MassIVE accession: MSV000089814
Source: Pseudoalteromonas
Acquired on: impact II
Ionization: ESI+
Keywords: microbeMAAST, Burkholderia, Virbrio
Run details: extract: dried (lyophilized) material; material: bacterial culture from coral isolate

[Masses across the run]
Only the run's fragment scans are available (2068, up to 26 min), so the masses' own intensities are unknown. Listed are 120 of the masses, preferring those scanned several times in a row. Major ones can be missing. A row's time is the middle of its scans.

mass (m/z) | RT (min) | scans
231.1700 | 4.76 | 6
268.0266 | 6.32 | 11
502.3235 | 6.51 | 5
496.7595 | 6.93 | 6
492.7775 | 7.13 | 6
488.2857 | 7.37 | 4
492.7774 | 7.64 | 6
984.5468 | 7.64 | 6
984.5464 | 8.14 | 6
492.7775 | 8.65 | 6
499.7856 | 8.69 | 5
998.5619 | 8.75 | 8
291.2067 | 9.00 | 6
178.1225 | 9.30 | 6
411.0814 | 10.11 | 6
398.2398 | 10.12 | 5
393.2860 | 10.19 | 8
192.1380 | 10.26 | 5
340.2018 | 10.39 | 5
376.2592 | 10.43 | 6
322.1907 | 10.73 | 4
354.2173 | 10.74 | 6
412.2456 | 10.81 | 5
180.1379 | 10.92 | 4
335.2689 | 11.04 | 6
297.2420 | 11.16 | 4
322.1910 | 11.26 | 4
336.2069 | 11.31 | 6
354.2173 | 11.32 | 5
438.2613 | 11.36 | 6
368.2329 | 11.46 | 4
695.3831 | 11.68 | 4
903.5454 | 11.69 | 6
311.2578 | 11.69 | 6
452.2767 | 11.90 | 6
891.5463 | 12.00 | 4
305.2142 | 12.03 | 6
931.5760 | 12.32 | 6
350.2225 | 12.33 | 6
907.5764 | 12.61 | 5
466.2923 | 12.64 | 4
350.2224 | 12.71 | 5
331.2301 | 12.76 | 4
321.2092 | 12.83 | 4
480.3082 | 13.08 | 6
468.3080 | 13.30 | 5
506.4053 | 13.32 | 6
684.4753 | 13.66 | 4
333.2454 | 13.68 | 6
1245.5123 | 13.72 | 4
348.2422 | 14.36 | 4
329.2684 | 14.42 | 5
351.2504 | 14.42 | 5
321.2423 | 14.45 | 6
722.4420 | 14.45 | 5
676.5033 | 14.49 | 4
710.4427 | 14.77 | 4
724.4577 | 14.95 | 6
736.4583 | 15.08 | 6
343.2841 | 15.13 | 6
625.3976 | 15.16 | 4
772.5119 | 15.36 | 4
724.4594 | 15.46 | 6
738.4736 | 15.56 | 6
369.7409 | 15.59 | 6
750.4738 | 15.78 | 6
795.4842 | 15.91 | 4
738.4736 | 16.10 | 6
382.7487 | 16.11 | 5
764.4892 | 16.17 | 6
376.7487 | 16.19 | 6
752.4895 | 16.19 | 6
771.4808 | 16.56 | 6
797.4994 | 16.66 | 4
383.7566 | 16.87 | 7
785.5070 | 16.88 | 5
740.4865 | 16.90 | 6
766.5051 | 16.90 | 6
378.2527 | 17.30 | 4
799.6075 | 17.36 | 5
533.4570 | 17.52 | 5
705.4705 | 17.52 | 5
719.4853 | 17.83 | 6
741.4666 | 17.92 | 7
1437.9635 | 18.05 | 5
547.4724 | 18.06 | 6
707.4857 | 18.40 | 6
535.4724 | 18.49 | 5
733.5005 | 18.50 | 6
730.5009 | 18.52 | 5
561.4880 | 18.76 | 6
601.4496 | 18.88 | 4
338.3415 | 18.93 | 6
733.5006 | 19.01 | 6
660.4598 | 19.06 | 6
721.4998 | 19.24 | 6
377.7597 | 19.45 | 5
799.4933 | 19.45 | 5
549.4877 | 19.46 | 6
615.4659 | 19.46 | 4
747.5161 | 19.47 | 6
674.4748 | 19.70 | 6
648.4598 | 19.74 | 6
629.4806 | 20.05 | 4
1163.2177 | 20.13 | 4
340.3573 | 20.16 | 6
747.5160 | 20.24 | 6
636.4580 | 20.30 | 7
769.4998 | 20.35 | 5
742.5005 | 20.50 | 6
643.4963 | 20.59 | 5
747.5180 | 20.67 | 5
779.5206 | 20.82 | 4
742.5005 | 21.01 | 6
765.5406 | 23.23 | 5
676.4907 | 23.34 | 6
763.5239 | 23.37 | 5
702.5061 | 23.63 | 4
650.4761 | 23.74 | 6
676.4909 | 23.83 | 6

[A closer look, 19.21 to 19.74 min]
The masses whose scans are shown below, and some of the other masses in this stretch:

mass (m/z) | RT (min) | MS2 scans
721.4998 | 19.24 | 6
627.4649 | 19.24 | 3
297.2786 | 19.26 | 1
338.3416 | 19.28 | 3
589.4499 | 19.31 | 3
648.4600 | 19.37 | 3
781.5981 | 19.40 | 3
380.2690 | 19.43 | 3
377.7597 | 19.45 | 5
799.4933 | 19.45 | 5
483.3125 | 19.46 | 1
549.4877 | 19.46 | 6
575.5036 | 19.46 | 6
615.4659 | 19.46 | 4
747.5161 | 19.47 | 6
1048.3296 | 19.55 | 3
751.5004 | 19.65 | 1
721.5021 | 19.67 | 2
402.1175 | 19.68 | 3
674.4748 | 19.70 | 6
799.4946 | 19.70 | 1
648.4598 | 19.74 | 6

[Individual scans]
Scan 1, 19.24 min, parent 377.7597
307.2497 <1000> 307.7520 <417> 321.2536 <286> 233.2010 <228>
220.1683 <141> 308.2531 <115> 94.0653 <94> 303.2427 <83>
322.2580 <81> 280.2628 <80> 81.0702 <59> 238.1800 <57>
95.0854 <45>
Low-mass fragments fit 94.0653 C6H8N+, 81.0702 C6H9+. Formula: undetermined. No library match.

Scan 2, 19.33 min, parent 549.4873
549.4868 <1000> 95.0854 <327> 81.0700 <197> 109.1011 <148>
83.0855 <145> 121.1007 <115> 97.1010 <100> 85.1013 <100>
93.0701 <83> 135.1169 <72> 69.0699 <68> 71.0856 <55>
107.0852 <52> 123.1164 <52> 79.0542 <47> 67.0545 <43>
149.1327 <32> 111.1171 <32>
Ion formula C35H65O4+; adduct and structure open. Confidence 1.00.

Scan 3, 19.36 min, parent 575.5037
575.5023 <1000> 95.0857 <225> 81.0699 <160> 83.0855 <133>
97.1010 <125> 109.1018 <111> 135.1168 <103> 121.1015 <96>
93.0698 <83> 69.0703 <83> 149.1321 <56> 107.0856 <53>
Assigned product ions: 135.1168 C10H15+, 109.1018 C8H13+, 97.1010 C7H13+, 95.0857 C7H11+, 83.0855 C6H11+, 81.0699 C6H9+. Likely formula C37H68O5 ([M+H-H2O]+, ion C37H67O4+). Confidence 0.73.

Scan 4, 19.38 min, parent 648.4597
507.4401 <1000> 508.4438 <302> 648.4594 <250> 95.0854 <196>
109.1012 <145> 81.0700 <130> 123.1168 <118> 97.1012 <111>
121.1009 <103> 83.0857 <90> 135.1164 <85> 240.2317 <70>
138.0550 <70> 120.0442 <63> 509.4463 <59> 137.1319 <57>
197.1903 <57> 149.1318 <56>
PE 29:1, C34H66NO8P, [M+H]+; phosphatidylethanolamine by its class-specific fragments. Sum composition; the individual chains are not resolved.

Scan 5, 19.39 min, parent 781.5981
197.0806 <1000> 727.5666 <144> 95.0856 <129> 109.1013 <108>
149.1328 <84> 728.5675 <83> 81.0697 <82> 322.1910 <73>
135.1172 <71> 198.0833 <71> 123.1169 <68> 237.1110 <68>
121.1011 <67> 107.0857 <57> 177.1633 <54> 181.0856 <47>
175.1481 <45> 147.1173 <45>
Losses from the precursor: 3 H2O to 727.5666. Low-mass fragments fit 149.1328 C11H17+, 135.1172 C10H15+, 109.1013 C8H13+, 95.0856 C7H11+, 81.0697 C6H9+. Formula: undetermined. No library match.

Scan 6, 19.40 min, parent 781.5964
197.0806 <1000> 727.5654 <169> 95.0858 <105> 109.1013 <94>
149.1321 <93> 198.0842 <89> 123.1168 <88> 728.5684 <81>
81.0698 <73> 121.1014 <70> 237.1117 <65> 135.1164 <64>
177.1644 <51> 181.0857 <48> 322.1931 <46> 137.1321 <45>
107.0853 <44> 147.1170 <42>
Losses from the precursor: 3 H2O to 727.5654. Low-mass fragments fit 149.1321 C11H17+, 123.1168 C9H15+, 109.1013 C8H13+, 95.0858 C7H11+, 81.0698 C6H9+. Formula: undetermined. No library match.

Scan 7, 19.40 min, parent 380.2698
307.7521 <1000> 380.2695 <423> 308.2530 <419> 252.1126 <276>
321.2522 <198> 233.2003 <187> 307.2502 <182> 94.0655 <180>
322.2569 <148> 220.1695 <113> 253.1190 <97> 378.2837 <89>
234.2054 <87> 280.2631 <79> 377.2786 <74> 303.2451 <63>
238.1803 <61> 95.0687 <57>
Low-mass fragments fit 94.0655 C6H8N+. Formula: undetermined. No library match.

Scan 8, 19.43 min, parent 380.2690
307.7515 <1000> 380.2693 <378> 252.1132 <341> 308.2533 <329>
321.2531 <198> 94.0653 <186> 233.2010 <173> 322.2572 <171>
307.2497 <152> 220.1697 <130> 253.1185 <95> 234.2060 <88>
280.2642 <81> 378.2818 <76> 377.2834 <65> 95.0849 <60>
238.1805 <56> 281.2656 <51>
Low-mass fragments fit 95.0849 C7H11+, 94.0653 C6H8N+. Formula: undetermined. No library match.

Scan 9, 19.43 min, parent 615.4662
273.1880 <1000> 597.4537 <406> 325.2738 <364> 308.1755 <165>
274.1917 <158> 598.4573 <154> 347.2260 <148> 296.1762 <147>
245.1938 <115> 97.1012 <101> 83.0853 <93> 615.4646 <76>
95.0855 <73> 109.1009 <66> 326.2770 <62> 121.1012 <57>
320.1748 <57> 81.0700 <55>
Low-mass fragments fit 121.1012 C9H13+, 109.1009 C8H13+, 97.1012 C7H13+, 95.0855 C7H11+, 83.0853 C6H11+. Formula: undetermined. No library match.

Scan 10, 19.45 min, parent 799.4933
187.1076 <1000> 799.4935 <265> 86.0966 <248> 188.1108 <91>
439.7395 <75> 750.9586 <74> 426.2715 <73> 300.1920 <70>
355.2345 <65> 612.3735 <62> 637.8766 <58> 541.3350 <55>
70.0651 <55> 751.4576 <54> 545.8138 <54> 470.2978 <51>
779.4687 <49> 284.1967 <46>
Low-mass fragments fit 86.0966 C5H12N+, 70.0651 C4H8N+. Often a marker: 86.0966 (leucine or isoleucine immonium); isomers are possible. Formula: undetermined. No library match.

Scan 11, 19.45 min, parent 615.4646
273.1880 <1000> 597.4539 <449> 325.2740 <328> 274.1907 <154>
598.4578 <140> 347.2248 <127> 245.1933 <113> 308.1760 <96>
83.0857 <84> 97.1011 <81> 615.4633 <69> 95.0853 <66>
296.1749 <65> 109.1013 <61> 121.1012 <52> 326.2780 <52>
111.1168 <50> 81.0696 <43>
Best formula C35H66O6S as [M+H]+; not identified further.

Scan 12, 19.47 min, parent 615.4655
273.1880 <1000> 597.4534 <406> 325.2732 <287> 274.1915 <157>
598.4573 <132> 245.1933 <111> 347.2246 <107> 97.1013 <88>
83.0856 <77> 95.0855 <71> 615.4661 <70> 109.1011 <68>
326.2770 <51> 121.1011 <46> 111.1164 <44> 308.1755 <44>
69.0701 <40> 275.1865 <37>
Low-mass fragments fit 109.1011 C8H13+, 97.1013 C7H13+, 95.0855 C7H11+, 83.0856 C6H11+. Formula: undetermined. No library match.

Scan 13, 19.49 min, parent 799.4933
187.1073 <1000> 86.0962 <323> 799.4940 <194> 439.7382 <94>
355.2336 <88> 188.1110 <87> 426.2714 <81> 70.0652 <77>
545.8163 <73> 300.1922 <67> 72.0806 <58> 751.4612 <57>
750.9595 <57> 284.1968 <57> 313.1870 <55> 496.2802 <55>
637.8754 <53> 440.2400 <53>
Low-mass fragments fit 86.0962 C5H12N+, 72.0806 C4H10N+, 70.0652 C4H8N+. Often a marker: 86.0962 (leucine or isoleucine immonium); isomers are possible. Formula: undetermined. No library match.

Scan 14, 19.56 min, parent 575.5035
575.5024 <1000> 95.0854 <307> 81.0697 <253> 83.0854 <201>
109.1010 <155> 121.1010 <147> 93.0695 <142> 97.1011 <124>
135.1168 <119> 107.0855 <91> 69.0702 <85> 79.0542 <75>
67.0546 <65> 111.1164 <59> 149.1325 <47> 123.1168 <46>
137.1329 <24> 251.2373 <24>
Precursor ion composition C37H67O4+; no structure assigned.

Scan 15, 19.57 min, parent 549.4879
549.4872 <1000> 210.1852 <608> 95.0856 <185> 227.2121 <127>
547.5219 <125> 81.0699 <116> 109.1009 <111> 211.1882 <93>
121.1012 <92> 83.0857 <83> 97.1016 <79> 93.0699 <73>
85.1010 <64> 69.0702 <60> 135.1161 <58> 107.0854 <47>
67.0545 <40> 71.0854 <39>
Ion formula probably C35H65O4+.

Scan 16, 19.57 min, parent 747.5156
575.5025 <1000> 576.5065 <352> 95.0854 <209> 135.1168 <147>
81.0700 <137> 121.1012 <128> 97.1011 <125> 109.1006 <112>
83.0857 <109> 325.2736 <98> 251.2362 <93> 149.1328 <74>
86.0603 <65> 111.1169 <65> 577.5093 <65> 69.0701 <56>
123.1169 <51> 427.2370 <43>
Fragments: 575.5025 C37H67O4+, 135.1168 C10H15+, 121.1012 C9H13+, 97.1011 C7H13+, 95.0854 C7H11+, 81.0700 C6H9+. Ion formula probably C40H76O10P+.

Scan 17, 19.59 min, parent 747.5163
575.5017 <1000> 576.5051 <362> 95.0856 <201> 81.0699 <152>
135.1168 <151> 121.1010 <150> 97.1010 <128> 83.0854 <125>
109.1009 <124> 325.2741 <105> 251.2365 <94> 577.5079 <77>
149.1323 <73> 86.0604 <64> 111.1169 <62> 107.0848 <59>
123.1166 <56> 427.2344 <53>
Assigned product ions: 575.5017 C37H67O4+, 95.0856 C7H11+. Ion formula probably C40H76O10P+.

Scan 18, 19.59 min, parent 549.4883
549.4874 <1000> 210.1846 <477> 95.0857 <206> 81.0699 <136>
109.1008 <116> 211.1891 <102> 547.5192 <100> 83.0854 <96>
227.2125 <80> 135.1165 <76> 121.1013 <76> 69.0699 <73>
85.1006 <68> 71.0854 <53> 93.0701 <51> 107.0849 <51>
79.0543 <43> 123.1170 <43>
Ion formula probably C35H65O4+. Confidence 0.75.

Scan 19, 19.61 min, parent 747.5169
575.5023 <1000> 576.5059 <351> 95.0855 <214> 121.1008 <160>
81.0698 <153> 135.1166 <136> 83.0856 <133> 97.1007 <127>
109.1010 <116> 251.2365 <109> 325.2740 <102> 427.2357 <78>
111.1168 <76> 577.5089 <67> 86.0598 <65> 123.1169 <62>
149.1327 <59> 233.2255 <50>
Ion formula probably C40H76O10P+.

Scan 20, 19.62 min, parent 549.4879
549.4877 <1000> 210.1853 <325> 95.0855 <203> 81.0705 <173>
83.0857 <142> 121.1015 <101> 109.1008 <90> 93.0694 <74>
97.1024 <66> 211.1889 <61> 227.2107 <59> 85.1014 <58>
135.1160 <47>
Ion formula probably C35H65O4+. Confidence 0.75.

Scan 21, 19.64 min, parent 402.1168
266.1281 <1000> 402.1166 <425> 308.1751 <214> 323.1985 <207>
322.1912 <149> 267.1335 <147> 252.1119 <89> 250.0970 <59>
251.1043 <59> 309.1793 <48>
Fragment formulas: 322.1912 C20H24N3O+, 308.1751 C19H22N3O+, 266.1281 C16H16N3O+. Likely formula C20H24BrN3O ([M+H]+, ion C20H25BrN3O+). Confidence 0.73.

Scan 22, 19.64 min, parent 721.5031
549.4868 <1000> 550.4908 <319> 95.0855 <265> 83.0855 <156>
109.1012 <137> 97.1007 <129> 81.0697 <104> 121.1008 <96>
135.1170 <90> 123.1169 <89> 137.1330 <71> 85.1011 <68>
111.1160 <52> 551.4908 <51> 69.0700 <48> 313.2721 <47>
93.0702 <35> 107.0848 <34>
Peaks explained: 549.4868 C35H65O4+, 95.0855 C7H11+, 83.0855 C6H11+. Likely formula C38H73O10P ([M+H]+, ion C38H74O10P+). Confidence 0.95. Class: Glycerophospholipids.

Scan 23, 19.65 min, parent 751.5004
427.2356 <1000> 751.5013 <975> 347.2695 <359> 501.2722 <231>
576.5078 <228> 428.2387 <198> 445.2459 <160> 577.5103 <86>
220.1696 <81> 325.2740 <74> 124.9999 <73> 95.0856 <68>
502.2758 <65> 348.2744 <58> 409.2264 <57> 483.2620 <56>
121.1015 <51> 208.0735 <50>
Low-mass fragments fit 121.1015 C9H13+, 95.0856 C7H11+. Formula: undetermined. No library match.

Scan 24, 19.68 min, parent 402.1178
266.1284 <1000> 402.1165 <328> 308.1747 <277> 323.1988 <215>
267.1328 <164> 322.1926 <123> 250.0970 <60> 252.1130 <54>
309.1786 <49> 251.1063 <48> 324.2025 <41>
Likely formula C20H24BrN3O ([M+H]+, ion C20H25BrN3O+). Confidence 0.73.

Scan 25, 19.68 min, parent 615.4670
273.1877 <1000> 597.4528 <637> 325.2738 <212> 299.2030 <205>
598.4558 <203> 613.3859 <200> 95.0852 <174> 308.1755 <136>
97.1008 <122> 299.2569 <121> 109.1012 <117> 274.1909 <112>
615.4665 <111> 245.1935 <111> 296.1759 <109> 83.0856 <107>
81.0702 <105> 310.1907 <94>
Low-mass fragments fit 109.1012 C8H13+, 97.1008 C7H13+, 95.0852 C7H11+, 83.0856 C6H11+, 81.0702 C6H9+. Formula: undetermined. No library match.

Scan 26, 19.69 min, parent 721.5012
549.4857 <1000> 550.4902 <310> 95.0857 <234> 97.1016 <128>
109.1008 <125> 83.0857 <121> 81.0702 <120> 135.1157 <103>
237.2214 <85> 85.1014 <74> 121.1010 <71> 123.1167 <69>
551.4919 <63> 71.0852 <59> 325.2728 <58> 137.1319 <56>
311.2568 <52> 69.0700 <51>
Likely formula C38H73O10P ([M+H]+, ion C38H74O10P+). Confidence 0.95. Class: Glycerophospholipids.

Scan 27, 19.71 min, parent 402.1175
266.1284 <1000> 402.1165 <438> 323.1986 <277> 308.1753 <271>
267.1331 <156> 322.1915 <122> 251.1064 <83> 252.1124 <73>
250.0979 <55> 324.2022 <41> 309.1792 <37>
Assigned ions: 322.1915 C20H24N3O+, 308.1753 C19H22N3O+, 266.1284 C16H16N3O+, 252.1124 C15H14N3O+. Likely formula C20H24BrN3O ([M+H]+, ion C20H25BrN3O+). Confidence 0.73.

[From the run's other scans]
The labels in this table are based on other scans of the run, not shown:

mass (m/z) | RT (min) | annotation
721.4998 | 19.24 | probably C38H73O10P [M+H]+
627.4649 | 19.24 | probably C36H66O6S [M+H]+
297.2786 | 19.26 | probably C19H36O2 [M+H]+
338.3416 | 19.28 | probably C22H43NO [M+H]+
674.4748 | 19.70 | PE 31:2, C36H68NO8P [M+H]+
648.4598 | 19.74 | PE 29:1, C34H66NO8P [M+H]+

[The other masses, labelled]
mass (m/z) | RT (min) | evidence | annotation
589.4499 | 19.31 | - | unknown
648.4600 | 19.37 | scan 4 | PE 29:1, C34H66NO8P [M+H]+
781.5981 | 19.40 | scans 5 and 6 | unknown
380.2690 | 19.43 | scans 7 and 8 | unknown
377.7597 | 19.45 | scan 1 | unknown
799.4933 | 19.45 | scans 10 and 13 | unknown
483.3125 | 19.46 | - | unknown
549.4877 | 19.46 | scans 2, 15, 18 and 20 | C35H65O4+
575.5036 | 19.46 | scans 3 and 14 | probably C37H68O5 [M+H-H2O]+
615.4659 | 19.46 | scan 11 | probably C35H66O6S [M+H]+
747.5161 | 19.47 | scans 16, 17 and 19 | tentatively C40H76O10P+
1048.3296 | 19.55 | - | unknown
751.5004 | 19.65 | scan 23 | unknown
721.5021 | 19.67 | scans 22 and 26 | probably C38H73O10P [M+H]+
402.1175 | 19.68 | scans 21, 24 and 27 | probably C20H24BrN3O [M+H]+
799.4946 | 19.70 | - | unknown